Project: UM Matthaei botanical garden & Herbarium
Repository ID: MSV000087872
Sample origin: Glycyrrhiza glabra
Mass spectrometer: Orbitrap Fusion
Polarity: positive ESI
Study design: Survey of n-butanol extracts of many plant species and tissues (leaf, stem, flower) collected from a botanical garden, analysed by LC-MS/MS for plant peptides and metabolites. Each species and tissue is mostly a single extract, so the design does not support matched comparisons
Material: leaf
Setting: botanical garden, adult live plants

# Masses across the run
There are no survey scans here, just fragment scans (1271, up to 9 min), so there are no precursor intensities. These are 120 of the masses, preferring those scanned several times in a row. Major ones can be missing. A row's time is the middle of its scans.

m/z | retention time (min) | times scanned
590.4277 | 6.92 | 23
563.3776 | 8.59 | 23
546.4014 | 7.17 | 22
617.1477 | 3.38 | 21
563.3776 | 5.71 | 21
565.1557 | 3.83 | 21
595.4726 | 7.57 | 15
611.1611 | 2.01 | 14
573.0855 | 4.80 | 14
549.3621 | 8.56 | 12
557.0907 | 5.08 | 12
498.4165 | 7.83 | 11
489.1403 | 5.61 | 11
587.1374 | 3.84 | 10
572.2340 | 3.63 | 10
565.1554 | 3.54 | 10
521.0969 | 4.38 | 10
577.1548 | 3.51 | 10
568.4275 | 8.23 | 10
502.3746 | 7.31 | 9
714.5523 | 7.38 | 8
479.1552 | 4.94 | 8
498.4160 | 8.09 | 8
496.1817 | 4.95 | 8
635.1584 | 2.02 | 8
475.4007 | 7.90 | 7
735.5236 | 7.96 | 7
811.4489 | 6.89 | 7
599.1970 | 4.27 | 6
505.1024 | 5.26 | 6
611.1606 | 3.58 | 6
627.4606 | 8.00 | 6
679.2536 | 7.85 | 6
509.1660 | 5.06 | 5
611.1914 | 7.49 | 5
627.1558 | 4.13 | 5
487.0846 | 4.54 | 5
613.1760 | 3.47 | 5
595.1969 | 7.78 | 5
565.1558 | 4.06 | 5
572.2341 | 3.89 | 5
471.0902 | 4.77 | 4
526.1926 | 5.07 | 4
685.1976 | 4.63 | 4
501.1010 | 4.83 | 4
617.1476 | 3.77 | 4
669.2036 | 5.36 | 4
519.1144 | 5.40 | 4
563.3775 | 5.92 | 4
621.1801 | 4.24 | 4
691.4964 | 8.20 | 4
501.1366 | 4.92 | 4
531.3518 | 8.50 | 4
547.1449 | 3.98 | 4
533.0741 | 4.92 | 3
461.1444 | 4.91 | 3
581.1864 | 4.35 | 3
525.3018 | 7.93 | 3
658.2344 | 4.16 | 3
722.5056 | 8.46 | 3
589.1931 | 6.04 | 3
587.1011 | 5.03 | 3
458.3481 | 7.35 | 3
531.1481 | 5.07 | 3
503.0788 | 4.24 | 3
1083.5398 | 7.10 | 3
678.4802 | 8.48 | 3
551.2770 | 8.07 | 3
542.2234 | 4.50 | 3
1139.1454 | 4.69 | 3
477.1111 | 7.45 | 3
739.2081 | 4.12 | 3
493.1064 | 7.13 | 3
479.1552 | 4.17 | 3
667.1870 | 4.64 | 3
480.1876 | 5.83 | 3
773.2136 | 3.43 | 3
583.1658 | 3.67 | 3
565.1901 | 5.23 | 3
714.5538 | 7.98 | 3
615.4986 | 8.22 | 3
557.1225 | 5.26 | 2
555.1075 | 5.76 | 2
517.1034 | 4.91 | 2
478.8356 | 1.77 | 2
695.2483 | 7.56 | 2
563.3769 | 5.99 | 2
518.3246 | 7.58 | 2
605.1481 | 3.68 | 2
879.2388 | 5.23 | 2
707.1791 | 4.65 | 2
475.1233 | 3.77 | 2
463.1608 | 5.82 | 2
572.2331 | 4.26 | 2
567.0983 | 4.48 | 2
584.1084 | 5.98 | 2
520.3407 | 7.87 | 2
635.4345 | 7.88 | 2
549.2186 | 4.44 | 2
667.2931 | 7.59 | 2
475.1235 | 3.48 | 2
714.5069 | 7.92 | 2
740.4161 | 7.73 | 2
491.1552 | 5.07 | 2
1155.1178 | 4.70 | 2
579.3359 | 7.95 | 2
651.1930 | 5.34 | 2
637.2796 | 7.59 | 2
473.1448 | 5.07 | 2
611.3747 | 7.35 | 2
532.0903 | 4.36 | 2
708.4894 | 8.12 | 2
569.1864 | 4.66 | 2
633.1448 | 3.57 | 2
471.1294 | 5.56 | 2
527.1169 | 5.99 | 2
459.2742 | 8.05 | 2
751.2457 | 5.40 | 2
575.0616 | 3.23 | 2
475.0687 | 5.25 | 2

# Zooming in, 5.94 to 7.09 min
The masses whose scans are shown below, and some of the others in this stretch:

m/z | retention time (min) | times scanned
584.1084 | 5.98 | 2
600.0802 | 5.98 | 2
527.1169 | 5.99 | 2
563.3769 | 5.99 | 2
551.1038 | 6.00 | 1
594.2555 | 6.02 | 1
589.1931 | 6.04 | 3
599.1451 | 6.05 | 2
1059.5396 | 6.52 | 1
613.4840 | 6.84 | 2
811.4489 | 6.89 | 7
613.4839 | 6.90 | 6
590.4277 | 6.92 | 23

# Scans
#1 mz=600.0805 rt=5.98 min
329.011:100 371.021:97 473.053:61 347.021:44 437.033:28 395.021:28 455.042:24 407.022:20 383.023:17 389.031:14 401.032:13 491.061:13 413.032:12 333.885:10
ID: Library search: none. Ranked ion formulas (unconfirmed): C27H22NO13S+ 0.12.

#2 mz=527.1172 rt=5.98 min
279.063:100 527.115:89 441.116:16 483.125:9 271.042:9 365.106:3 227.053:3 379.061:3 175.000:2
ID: Ion C24H24NaO12+, likely [M+Na]+ of C24H24O12; structure open. Likely class: Flavonoids.
Possible structures for C24H24O12 [M+Na]+ (probability): O=C(O)CC(=O)OCC1OC(Oc2cc(O)c3c(c2)OC(c2ccccc2)CC3=O)C(O)C(O)C1O (in silico), p=16% | none of these, p=84%
Assigned peaks: 527.115 C24H24NaO12+ (precursor) | 483.125 C23H24NaO10+ (CO2 lost) | 441.116 C21H22NaO9+ (C3H2O3 lost) | 279.063 C15H12NaO4+ | 271.042 C9H12NaO8+

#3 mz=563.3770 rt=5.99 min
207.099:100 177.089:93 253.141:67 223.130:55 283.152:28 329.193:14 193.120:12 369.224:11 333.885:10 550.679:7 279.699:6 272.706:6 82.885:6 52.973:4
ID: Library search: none. Ranked ion formulas (unconfirmed): C27H56NaO10+ 0.61. Top candidate: [M+Na]+ of C27H56O10.

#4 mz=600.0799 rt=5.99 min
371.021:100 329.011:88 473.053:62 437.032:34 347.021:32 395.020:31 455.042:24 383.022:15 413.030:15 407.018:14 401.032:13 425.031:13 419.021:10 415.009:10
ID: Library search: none. Ranked ion formulas (unconfirmed): C27H22NO13S+ 0.09.

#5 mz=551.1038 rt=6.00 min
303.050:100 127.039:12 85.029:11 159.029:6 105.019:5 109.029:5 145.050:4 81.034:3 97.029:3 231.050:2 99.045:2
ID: [M+H]+ of Quercetin 3-O-malonylglucoside (C24H22O15); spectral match. O=C(O)CC(=O)OCC1OC(Oc2c(-c3ccc(O)c(O)c3)oc3cc(O)cc(O)c3c2=O)C(O)C(O)C1O Isomers are not excluded.
Assigned peaks: 303.050 C15H11O7+ | 231.050 C9H11O7+ | 159.029 C6H7O5+ | 145.050 C6H9O4+ | 127.039 C6H7O3+ | 109.029 C6H5O2+ | 105.019 C3H5O4+ | 99.045 C5H7O2+ | 97.029 C5H5O2+ | 85.029 C4H5O2+ | 81.034 C5H5O+

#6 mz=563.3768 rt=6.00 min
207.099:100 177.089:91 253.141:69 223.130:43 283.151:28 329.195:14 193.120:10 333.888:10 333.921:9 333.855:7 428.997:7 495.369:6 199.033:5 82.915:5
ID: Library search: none. Ranked ion formulas (unconfirmed): C27H56NaO10+ 0.64. Top candidate: [M+Na]+ of C27H56O10.

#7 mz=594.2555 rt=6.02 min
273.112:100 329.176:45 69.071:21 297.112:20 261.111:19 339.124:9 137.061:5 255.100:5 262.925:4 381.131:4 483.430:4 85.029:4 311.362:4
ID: Ion formula probably C29H40NO12+. A better scan would help confirm this.
Assigned peaks: 339.124 C20H19O5+ | 329.176 C20H25O4+ | 297.112 C18H17O4+ | 273.112 C16H17O4+ | 137.061 C8H9O2+ | 85.029 C4H5O2+ | 69.071 C5H9+

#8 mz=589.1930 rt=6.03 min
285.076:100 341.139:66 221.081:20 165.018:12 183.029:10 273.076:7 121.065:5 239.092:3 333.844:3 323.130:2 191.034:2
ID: Tentatively CC(C)=CCc1c(OC2OC(COC(=O)CC(=O)O)C(O)C(O)C2O)cc(O)c2c1OC(c1ccc(O)cc1)CC2=O or a related isomer (C29H32O13, [M+H]+).
Possible structures for C29H32O13 [M+H]+ (probability): CC(C)=CCc1c(OC2OC(COC(=O)CC(=O)O)C(O)C(O)C2O)cc(O)c2c1OC(c1ccc(O)cc1)CC2=O, p=17% | none of these, p=83%
Assigned peaks: 341.139 C20H21O5+ | 285.076 C16H13O5+ | 273.076 C15H13O5+ | 221.081 C12H13O4+ | 183.029 C8H7O5+ | 165.018 C8H5O4+ | 121.065 C8H9O+

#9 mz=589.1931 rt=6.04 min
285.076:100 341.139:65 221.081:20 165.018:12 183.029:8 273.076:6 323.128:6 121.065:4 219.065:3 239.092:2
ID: Tentatively CC(C)=CCc1c(OC2OC(COC(=O)CC(=O)O)C(O)C(O)C2O)cc(O)c2c1OC(c1ccc(O)cc1)CC2=O or a related isomer (C29H32O13, [M+H]+). Likely class: Flavonoids.
Possible structures for C29H32O13 [M+H]+ (probability): CC(C)=CCc1c(OC2OC(COC(=O)CC(=O)O)C(O)C(O)C2O)cc(O)c2c1OC(c1ccc(O)cc1)CC2=O, p=17% | none of these, p=83%
Assigned peaks: 341.139 C20H21O5+ | 323.128 C20H19O4+ | 285.076 C16H13O5+ | 273.076 C15H13O5+ | 221.081 C12H13O4+ | 183.029 C8H7O5+ | 165.018 C8H5O4+ | 121.065 C8H9O+

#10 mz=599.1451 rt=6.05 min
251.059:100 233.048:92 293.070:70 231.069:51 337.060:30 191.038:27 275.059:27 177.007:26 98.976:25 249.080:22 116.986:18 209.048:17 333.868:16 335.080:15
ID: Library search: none. Ranked ion formulas (unconfirmed): C26H33O12P2+ 0.11.

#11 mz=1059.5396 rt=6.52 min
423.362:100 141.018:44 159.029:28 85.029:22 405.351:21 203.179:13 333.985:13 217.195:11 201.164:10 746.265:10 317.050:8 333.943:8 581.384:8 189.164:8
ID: Ion C52H83O22+, likely [M+H]+ of C52H82O22; structure open.
Assigned peaks: 423.362 C30H47O+ | 405.351 C30H45+ | 317.050 C12H13O10+ | 217.195 C16H25+ | 203.179 C15H23+ | 201.164 C15H21+ | 189.164 C14H21+ | 159.029 C6H7O5+ | 141.018 C6H5O4+ | 85.029 C4H5O2+

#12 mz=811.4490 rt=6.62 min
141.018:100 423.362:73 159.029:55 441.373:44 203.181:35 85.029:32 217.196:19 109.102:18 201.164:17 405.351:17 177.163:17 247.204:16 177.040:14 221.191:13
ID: [M+H]+ of C42H66O15; probably CC1(C)CC(O)C2(C)CCC3(C)C(=CCC4C5(C)CCC(OC6OC(C(=O)O)C(O)C(O)C6OC6OC(C(=O)O)C(O)C(O)C6O)C(C)(CO)C5CCC43C)C2C1 or a near isomer.
Assigned peaks: 441.373 C30H49O2+ | 423.362 C30H47O+ | 405.351 C30H45+ | 221.191 C15H25O+ | 217.196 C16H25+ | 203.181 C15H23+ | 201.164 C15H21+ | 177.163 C13H21+ | 177.040 C6H9O6+ | 159.029 C6H7O5+ | 141.018 C6H5O4+ | 109.102 C8H13+ | 85.029 C4H5O2+

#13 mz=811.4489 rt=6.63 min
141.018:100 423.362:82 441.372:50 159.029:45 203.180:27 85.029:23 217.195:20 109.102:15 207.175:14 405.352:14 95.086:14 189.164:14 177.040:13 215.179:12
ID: [M+H]+ of C42H66O15; probably CC1(C)CC(O)C2(C)CCC3(C)C(=CCC4C5(C)CCC(OC6OC(C(=O)O)C(O)C(O)C6OC6OC(C(=O)O)C(O)C(O)C6O)C(C)(CO)C5CCC43C)C2C1 or a near isomer.
Assigned peaks: 441.372 C30H49O2+ | 423.362 C30H47O+ | 405.352 C30H45+ | 217.195 C16H25+ | 215.179 C16H23+ | 207.175 C14H23O+ | 203.180 C15H23+ | 189.164 C14H21+ | 177.040 C6H9O6+ | 159.029 C6H7O5+ | 141.018 C6H5O4+ | 109.102 C8H13+ | 95.086 C7H11+ | 85.029 C4H5O2+

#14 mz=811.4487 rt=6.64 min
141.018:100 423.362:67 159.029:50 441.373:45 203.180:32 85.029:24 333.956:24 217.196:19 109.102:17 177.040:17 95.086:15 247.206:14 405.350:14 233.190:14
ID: [M+H]+ of C42H66O15; probably CC1(C)CC(O)C2(C)CCC3(C)C(=CCC4C5(C)CCC(OC6OC(C(=O)O)C(O)C(O)C6OC6OC(C(=O)O)C(O)C(O)C6O)C(C)(CO)C5CCC43C)C2C1 or a near isomer.
Assigned peaks: 441.373 C30H49O2+ | 423.362 C30H47O+ | 405.350 C30H45+ | 247.206 C17H27O+ | 233.190 C16H25O+ | 217.196 C16H25+ | 203.180 C15H23+ | 177.040 C6H9O6+ | 159.029 C6H7O5+ | 141.018 C6H5O4+ | 109.102 C8H13+ | 95.086 C7H11+ | 85.029 C4H5O2+

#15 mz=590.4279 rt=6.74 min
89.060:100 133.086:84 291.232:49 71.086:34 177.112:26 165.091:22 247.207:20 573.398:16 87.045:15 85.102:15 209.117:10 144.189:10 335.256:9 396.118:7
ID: Tentatively CCCCCCCCCc1ccc(OCCOCCOCCOCCOCCOCCOCCOCCO)cc1 or a related isomer (C31H56O9, [M+NH4]+). Likely class: Phenol ethers.
Possible structures for C31H56O9 [M+NH4]+ (probability): CCCCCCCCCc1ccc(OCCOCCOCCOCCOCCOCCOCCOCCO)cc1, p=30% | CCCCCCC(C)(C)c1ccc(OCCOCCOCCOCCOCCOCCOCCOCCO)cc1, p=20% | none of these, p=50%
Assigned peaks: 573.398 C31H57O9+ (NH3 lost) | 291.232 C19H31O2+ | 247.207 C17H27O+ | 209.117 C12H17O3+ | 165.091 C10H13O2+ | 87.045 C4H7O2+ | 85.102 C6H13+ | 71.086 C5H11+

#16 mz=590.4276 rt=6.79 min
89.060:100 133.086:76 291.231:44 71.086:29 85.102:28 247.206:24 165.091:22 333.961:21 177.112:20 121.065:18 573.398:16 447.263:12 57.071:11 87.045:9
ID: Tentatively CCCCCCCCCc1ccc(OCCOCCOCCOCCOCCOCCOCCOCCO)cc1 or a related isomer (C31H56O9, [M+NH4]+). Likely class: Phenol ethers.
Possible structures for C31H56O9 [M+NH4]+ (probability): CCCCCCCCCc1ccc(OCCOCCOCCOCCOCCOCCOCCOCCO)cc1, p=42% | CCCCCCC(C)(C)c1ccc(OCCOCCOCCOCCOCCOCCOCCOCCO)cc1, p=7% | CCC(C)CCC(CC)c1ccc(OCCOCCOCCOCCOCCOCCOCCOCCO)cc1, p=3% | none of these, p=48%
Assigned peaks: 573.398 C31H57O9+ (NH3 lost) | 291.231 C19H31O2+ | 247.206 C17H27O+ | 165.091 C10H13O2+ | 121.065 C8H9O+ | 87.045 C4H7O2+ | 85.102 C6H13+ | 71.086 C5H11+ | 57.071 C4H9+

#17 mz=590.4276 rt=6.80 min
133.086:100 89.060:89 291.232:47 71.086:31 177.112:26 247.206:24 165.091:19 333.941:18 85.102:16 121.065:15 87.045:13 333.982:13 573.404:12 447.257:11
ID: Tentatively CCCCCCCCCc1ccc(OCCOCCOCCOCCOCCOCCOCCOCCO)cc1 or a related isomer (C31H56O9, [M+NH4]+). Likely class: Phenol ethers.
Possible structures for C31H56O9 [M+NH4]+ (probability): CCCCCCCCCc1ccc(OCCOCCOCCOCCOCCOCCOCCOCCO)cc1, p=42% | CCCCCCC(C)(C)c1ccc(OCCOCCOCCOCCOCCOCCOCCOCCO)cc1, p=7% | CCC(C)CCC(CC)c1ccc(OCCOCCOCCOCCOCCOCCOCCOCCO)cc1, p=3% | none of these, p=48%
Assigned peaks: 291.232 C19H31O2+ | 247.206 C17H27O+ | 165.091 C10H13O2+ | 121.065 C8H9O+ | 87.045 C4H7O2+ | 85.102 C6H13+ | 71.086 C5H11+

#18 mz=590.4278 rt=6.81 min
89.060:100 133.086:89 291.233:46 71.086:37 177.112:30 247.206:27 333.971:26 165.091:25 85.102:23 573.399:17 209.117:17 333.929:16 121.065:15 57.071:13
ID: Tentatively CCCCCCCCCc1ccc(OCCOCCOCCOCCOCCOCCOCCOCCO)cc1 or a related isomer (C31H56O9, [M+NH4]+). Likely class: Phenol ethers.
Possible structures for C31H56O9 [M+NH4]+ (probability): CCCCCCCCCc1ccc(OCCOCCOCCOCCOCCOCCOCCOCCO)cc1, p=30% | CCCCCCC(C)(C)c1ccc(OCCOCCOCCOCCOCCOCCOCCOCCO)cc1, p=20% | none of these, p=50%
Assigned peaks: 573.399 C31H57O9+ (NH3 lost) | 291.233 C19H31O2+ | 247.206 C17H27O+ | 209.117 C12H17O3+ | 165.091 C10H13O2+ | 121.065 C8H9O+ | 85.102 C6H13+ | 71.086 C5H11+ | 57.071 C4H9+

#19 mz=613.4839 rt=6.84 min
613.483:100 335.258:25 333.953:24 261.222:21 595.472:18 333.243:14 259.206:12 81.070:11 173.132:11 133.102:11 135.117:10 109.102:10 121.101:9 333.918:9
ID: Ion C39H65O5+, likely [M+H]+ of C39H64O5; structure open. Likely class: Glycerolipids.
Assigned peaks: 613.483 C39H65O5+ (precursor) | 595.472 C39H63O4+ (H2O lost) | 335.258 C21H35O3+ | 333.243 C21H33O3+ | 261.222 C18H29O+ | 259.206 C18H27O+ | 173.132 C13H17+ | 135.117 C10H15+ | 133.102 C10H13+ | 121.101 C9H13+ | 109.102 C8H13+ | 81.070 C6H9+

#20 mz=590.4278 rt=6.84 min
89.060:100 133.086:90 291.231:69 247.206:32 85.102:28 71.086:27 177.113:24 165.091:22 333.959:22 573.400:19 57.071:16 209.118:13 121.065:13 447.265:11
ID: Tentatively CCCCCCCCCc1ccc(OCCOCCOCCOCCOCCOCCOCCOCCO)cc1 or a related isomer (C31H56O9, [M+NH4]+). Likely class: Phenol ethers.
Possible structures for C31H56O9 [M+NH4]+ (probability): CCCCCCCCCc1ccc(OCCOCCOCCOCCOCCOCCOCCOCCO)cc1, p=30% | CCCCCCC(C)(C)c1ccc(OCCOCCOCCOCCOCCOCCOCCOCCO)cc1, p=20% | none of these, p=50%
Assigned peaks: 573.400 C31H57O9+ (NH3 lost) | 291.231 C19H31O2+ | 247.206 C17H27O+ | 209.118 C12H17O3+ | 165.091 C10H13O2+ | 121.065 C8H9O+ | 85.102 C6H13+ | 71.086 C5H11+ | 57.071 C4H9+

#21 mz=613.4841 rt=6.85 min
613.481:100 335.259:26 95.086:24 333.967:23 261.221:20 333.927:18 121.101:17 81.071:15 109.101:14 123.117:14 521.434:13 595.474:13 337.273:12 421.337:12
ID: Ion formula probably C39H65O5+.
Assigned peaks: 613.481 C39H65O5+ (precursor) | 595.474 C39H63O4+ (H2O lost) | 521.434 C36H57O2+ (C3H8O3 lost) | 337.273 C21H37O3+ | 335.259 C21H35O3+ | 261.221 C18H29O+ | 123.117 C9H15+ | 121.101 C9H13+ | 109.101 C8H13+ | 95.086 C7H11+ | 81.071 C6H9+

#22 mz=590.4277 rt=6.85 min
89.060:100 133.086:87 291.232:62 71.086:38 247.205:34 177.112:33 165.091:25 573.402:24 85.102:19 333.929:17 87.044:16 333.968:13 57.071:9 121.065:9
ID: Tentatively CCCCCCCCCc1ccc(OCCOCCOCCOCCOCCOCCOCCOCCO)cc1 or a related isomer (C31H56O9, [M+NH4]+). Likely class: Phenol ethers.
Possible structures for C31H56O9 [M+NH4]+ (probability): CCCCCCCCCc1ccc(OCCOCCOCCOCCOCCOCCOCCOCCO)cc1, p=42% | CCCCCCC(C)(C)c1ccc(OCCOCCOCCOCCOCCOCCOCCOCCO)cc1, p=7% | CCC(C)CCC(CC)c1ccc(OCCOCCOCCOCCOCCOCCOCCOCCO)cc1, p=3% | none of these, p=48%
Assigned peaks: 573.402 C31H57O9+ (NH3 lost) | 291.232 C19H31O2+ | 247.205 C17H27O+ | 165.091 C10H13O2+ | 121.065 C8H9O+ | 87.044 C4H7O2+ | 85.102 C6H13+ | 71.086 C5H11+ | 57.071 C4H9+

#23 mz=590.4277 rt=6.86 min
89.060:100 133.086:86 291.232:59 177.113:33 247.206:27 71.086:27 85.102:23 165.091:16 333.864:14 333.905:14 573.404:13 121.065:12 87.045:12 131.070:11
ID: Tentatively CCCCCCCCCc1ccc(OCCOCCOCCOCCOCCOCCOCCOCCO)cc1 or a related isomer (C31H56O9, [M+NH4]+). Likely class: Phenol ethers.
Possible structures for C31H56O9 [M+NH4]+ (probability): CCCCCCCCCc1ccc(OCCOCCOCCOCCOCCOCCOCCOCCO)cc1, p=30% | CCCCCCC(C)(C)c1ccc(OCCOCCOCCOCCOCCOCCOCCOCCO)cc1, p=20% | none of these, p=50%
Assigned peaks: 291.232 C19H31O2+ | 247.206 C17H27O+ | 165.091 C10H13O2+ | 131.070 C6H11O3+ | 121.065 C8H9O+ | 87.045 C4H7O2+ | 85.102 C6H13+ | 71.086 C5H11+

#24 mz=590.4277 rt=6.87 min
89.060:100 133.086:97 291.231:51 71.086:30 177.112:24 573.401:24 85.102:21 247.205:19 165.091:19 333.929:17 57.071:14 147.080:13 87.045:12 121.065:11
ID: Tentatively CCCCCCCCCc1ccc(OCCOCCOCCOCCOCCOCCOCCOCCO)cc1 or a related isomer (C31H56O9, [M+NH4]+). Likely class: Phenol ethers.
Possible structures for C31H56O9 [M+NH4]+ (probability): CCCCCCCCCc1ccc(OCCOCCOCCOCCOCCOCCOCCOCCO)cc1, p=42% | CCCCCCC(C)(C)c1ccc(OCCOCCOCCOCCOCCOCCOCCOCCO)cc1, p=7% | CCC(C)CCC(CC)c1ccc(OCCOCCOCCOCCOCCOCCOCCOCCO)cc1, p=3% | none of these, p=48%
Assigned peaks: 573.401 C31H57O9+ (NH3 lost) | 291.231 C19H31O2+ | 247.205 C17H27O+ | 165.091 C10H13O2+ | 147.080 C10H11O+ | 121.065 C8H9O+ | 87.045 C4H7O2+ | 85.102 C6H13+ | 71.086 C5H11+ | 57.071 C4H9+

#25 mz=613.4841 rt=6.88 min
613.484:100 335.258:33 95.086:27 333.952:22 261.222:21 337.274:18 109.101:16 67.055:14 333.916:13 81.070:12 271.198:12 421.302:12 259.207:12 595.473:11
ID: Ion C39H65O5+, likely [M+H]+ of C39H64O5; structure open. Likely class: Glycerolipids.
Assigned peaks: 613.484 C39H65O5+ (precursor) | 595.473 C39H63O4+ (H2O lost) | 337.274 C21H37O3+ | 335.258 C21H35O3+ | 261.222 C18H29O+ | 259.207 C18H27O+ | 109.101 C8H13+ | 95.086 C7H11+ | 81.070 C6H9+ | 67.055 C5H7+

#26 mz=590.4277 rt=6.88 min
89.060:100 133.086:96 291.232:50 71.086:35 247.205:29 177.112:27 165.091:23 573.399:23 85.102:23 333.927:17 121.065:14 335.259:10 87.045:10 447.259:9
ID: Tentatively CCCCCCCCCc1ccc(OCCOCCOCCOCCOCCOCCOCCOCCO)cc1 or a related isomer (C31H56O9, [M+NH4]+). Likely class: Phenol ethers.
Possible structures for C31H56O9 [M+NH4]+ (probability): CCCCCCCCCc1ccc(OCCOCCOCCOCCOCCOCCOCCOCCO)cc1, p=42% | CCCCCCC(C)(C)c1ccc(OCCOCCOCCOCCOCCOCCOCCOCCO)cc1, p=7% | CCC(C)CCC(CC)c1ccc(OCCOCCOCCOCCOCCOCCOCCOCCO)cc1, p=3% | none of these, p=48%
Assigned peaks: 573.399 C31H57O9+ (NH3 lost) | 447.259 C22H39O9+ | 291.232 C19H31O2+ | 247.205 C17H27O+ | 165.091 C10H13O2+ | 121.065 C8H9O+ | 87.045 C4H7O2+ | 85.102 C6H13+ | 71.086 C5H11+

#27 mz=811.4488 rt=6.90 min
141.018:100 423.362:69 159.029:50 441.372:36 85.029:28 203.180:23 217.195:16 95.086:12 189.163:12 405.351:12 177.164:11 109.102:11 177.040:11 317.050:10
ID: [M+H]+ of C42H66O15; probably CC1(C)CC(O)C2(C)CCC3(C)C(=CCC4C5(C)CCC(OC6OC(C(=O)O)C(O)C(O)C6OC6OC(C(=O)O)C(O)C(O)C6O)C(C)(CO)C5CCC43C)C2C1 or a near isomer.
Assigned peaks: 441.372 C30H49O2+ | 423.362 C30H47O+ | 405.351 C30H45+ | 317.050 C12H13O10+ | 217.195 C16H25+ | 203.180 C15H23+ | 189.163 C14H21+ | 177.164 C13H21+ | 177.040 C6H9O6+ | 159.029 C6H7O5+ | 141.018 C6H5O4+ | 109.102 C8H13+ | 95.086 C7H11+ | 85.029 C4H5O2+

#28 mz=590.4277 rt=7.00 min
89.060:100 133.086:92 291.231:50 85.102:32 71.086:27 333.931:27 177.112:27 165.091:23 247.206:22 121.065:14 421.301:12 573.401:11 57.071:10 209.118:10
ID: Tentatively CCCCCCCCCc1ccc(OCCOCCOCCOCCOCCOCCOCCOCCO)cc1 or a related isomer (C31H56O9, [M+NH4]+). Likely class: Phenol ethers.
Possible structures for C31H56O9 [M+NH4]+ (probability): CCCCCCCCCc1ccc(OCCOCCOCCOCCOCCOCCOCCOCCO)cc1, p=42% | CCCCCCC(C)(C)c1ccc(OCCOCCOCCOCCOCCOCCOCCOCCO)cc1, p=7% | CCC(C)CCC(CC)c1ccc(OCCOCCOCCOCCOCCOCCOCCOCCO)cc1, p=3% | none of these, p=48%
Assigned peaks: 573.401 C31H57O9+ (NH3 lost) | 291.231 C19H31O2+ | 247.206 C17H27O+ | 209.118 C12H17O3+ | 165.091 C10H13O2+ | 121.065 C8H9O+ | 85.102 C6H13+ | 71.086 C5H11+ | 57.071 C4H9+

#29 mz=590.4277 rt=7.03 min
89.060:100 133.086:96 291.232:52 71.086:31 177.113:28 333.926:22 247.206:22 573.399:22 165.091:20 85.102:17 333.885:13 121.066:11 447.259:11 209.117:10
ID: Tentatively CCCCCCCCCc1ccc(OCCOCCOCCOCCOCCOCCOCCOCCO)cc1 or a related isomer (C31H56O9, [M+NH4]+). Likely class: Phenol ethers.
Possible structures for C31H56O9 [M+NH4]+ (probability): CCCCCCCCCc1ccc(OCCOCCOCCOCCOCCOCCOCCOCCO)cc1, p=42% | CCCCCCC(C)(C)c1ccc(OCCOCCOCCOCCOCCOCCOCCOCCO)cc1, p=7% | CCC(C)CCC(CC)c1ccc(OCCOCCOCCOCCOCCOCCOCCOCCO)cc1, p=3% | none of these, p=48%
Assigned peaks: 573.399 C31H57O9+ (NH3 lost) | 447.259 C22H39O9+ | 291.232 C19H31O2+ | 247.206 C17H27O+ | 209.117 C12H17O3+ | 165.091 C10H13O2+ | 121.066 C8H9O+ | 85.102 C6H13+ | 71.086 C5H11+

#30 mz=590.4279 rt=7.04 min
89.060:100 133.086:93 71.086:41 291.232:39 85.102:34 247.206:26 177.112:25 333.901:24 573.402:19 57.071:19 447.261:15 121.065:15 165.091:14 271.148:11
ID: Tentatively CCCCCCCCCc1ccc(OCCOCCOCCOCCOCCOCCOCCOCCO)cc1 or a related isomer (C31H56O9, [M+NH4]+). Likely class: Phenol ethers.
Possible structures for C31H56O9 [M+NH4]+ (probability): CCCCCCCCCc1ccc(OCCOCCOCCOCCOCCOCCOCCOCCO)cc1, p=42% | CCCCCCC(C)(C)c1ccc(OCCOCCOCCOCCOCCOCCOCCOCCO)cc1, p=7% | CCC(C)CCC(CC)c1ccc(OCCOCCOCCOCCOCCOCCOCCOCCO)cc1, p=3% | none of these, p=48%
Assigned peaks: 573.402 C31H57O9+ (NH3 lost) | 447.261 C22H39O9+ | 291.232 C19H31O2+ | 271.148 C21H19+ | 247.206 C17H27O+ | 165.091 C10H13O2+ | 121.065 C8H9O+ | 85.102 C6H13+ | 71.086 C5H11+ | 57.071 C4H9+

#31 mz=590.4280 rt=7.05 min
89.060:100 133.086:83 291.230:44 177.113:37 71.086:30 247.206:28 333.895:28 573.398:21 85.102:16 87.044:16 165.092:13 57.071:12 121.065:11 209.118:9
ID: Tentatively CCCCCCCCCc1ccc(OCCOCCOCCOCCOCCOCCOCCOCCO)cc1 or a related isomer (C31H56O9, [M+NH4]+). Likely class: Phenol ethers.
Possible structures for C31H56O9 [M+NH4]+ (probability): CCCCCCCCCc1ccc(OCCOCCOCCOCCOCCOCCOCCOCCO)cc1, p=42% | CCCCCCC(C)(C)c1ccc(OCCOCCOCCOCCOCCOCCOCCOCCO)cc1, p=7% | CCC(C)CCC(CC)c1ccc(OCCOCCOCCOCCOCCOCCOCCOCCO)cc1, p=3% | none of these, p=48%
Assigned peaks: 573.398 C31H57O9+ (NH3 lost) | 247.206 C17H27O+ | 209.118 C12H17O3+ | 165.092 C10H13O2+ | 121.065 C8H9O+ | 87.044 C4H7O2+ | 85.102 C6H13+ | 71.086 C5H11+ | 57.071 C4H9+

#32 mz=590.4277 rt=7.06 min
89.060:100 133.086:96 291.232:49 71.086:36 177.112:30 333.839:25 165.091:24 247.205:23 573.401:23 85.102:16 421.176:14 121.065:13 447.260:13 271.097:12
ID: Tentatively CCCCCCCCCc1ccc(OCCOCCOCCOCCOCCOCCOCCOCCO)cc1 or a related isomer (C31H56O9, [M+NH4]+). Likely class: Phenol ethers.
Possible structures for C31H56O9 [M+NH4]+ (probability): CCCCCCCCCc1ccc(OCCOCCOCCOCCOCCOCCOCCOCCO)cc1, p=42% | CCCCCCC(C)(C)c1ccc(OCCOCCOCCOCCOCCOCCOCCOCCO)cc1, p=7% | CCC(C)CCC(CC)c1ccc(OCCOCCOCCOCCOCCOCCOCCOCCO)cc1, p=3% | none of these, p=48%
Assigned peaks: 573.401 C31H57O9+ (NH3 lost) | 447.260 C22H39O9+ | 291.232 C19H31O2+ | 271.097 C16H15O4+ | 247.205 C17H27O+ | 165.091 C10H13O2+ | 121.065 C8H9O+ | 85.102 C6H13+ | 71.086 C5H11+

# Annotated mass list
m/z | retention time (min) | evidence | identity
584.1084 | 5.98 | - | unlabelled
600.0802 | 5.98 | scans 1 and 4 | unlabelled
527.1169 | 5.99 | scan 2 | probably C24H24O12 [M+Na]+
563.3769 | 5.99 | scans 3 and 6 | unlabelled
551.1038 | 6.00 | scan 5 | putatively Quercetin 3-O-malonylglucoside or an isomer, C24H22O15 [M+H]+
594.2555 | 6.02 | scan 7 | tentatively C29H40NO12+
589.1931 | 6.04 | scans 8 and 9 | tentatively CC(C)=CCc1c(OC2OC(COC(=O)CC(=O)O)C(O)C(O)C2O)cc(O)c2c1OC(c1ccc(O)cc1)CC2=O or an isomer, C29H32O13 [M+H]+
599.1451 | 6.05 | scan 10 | unlabelled
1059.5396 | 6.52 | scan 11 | probably C52H82O22 [M+H]+
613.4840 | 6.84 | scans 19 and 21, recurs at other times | probably C39H64O5 [M+H]+ (perhaps background, or a peak's tail)
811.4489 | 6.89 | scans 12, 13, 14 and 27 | likely CC1(C)CC(O)C2(C)CCC3(C)C(=CCC4C5(C)CCC(OC6OC(C(=O)O)C(O)C(O)C6OC6OC(C(=O)O)C(O)C(O)C6O)C(C)(CO)C5CCC43C)C2C1 or an isomer, C42H66O15 [M+H]+
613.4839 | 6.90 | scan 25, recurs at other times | probably C39H64O5 [M+H]+ (perhaps background, or a peak's tail)
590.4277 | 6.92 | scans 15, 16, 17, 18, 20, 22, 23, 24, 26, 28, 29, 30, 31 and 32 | tentatively CCCCCCCCCc1ccc(OCCOCCOCCOCCOCCOCCOCCOCCO)cc1 or an isomer, C31H56O9 [M+NH4]+, usually a lab contaminant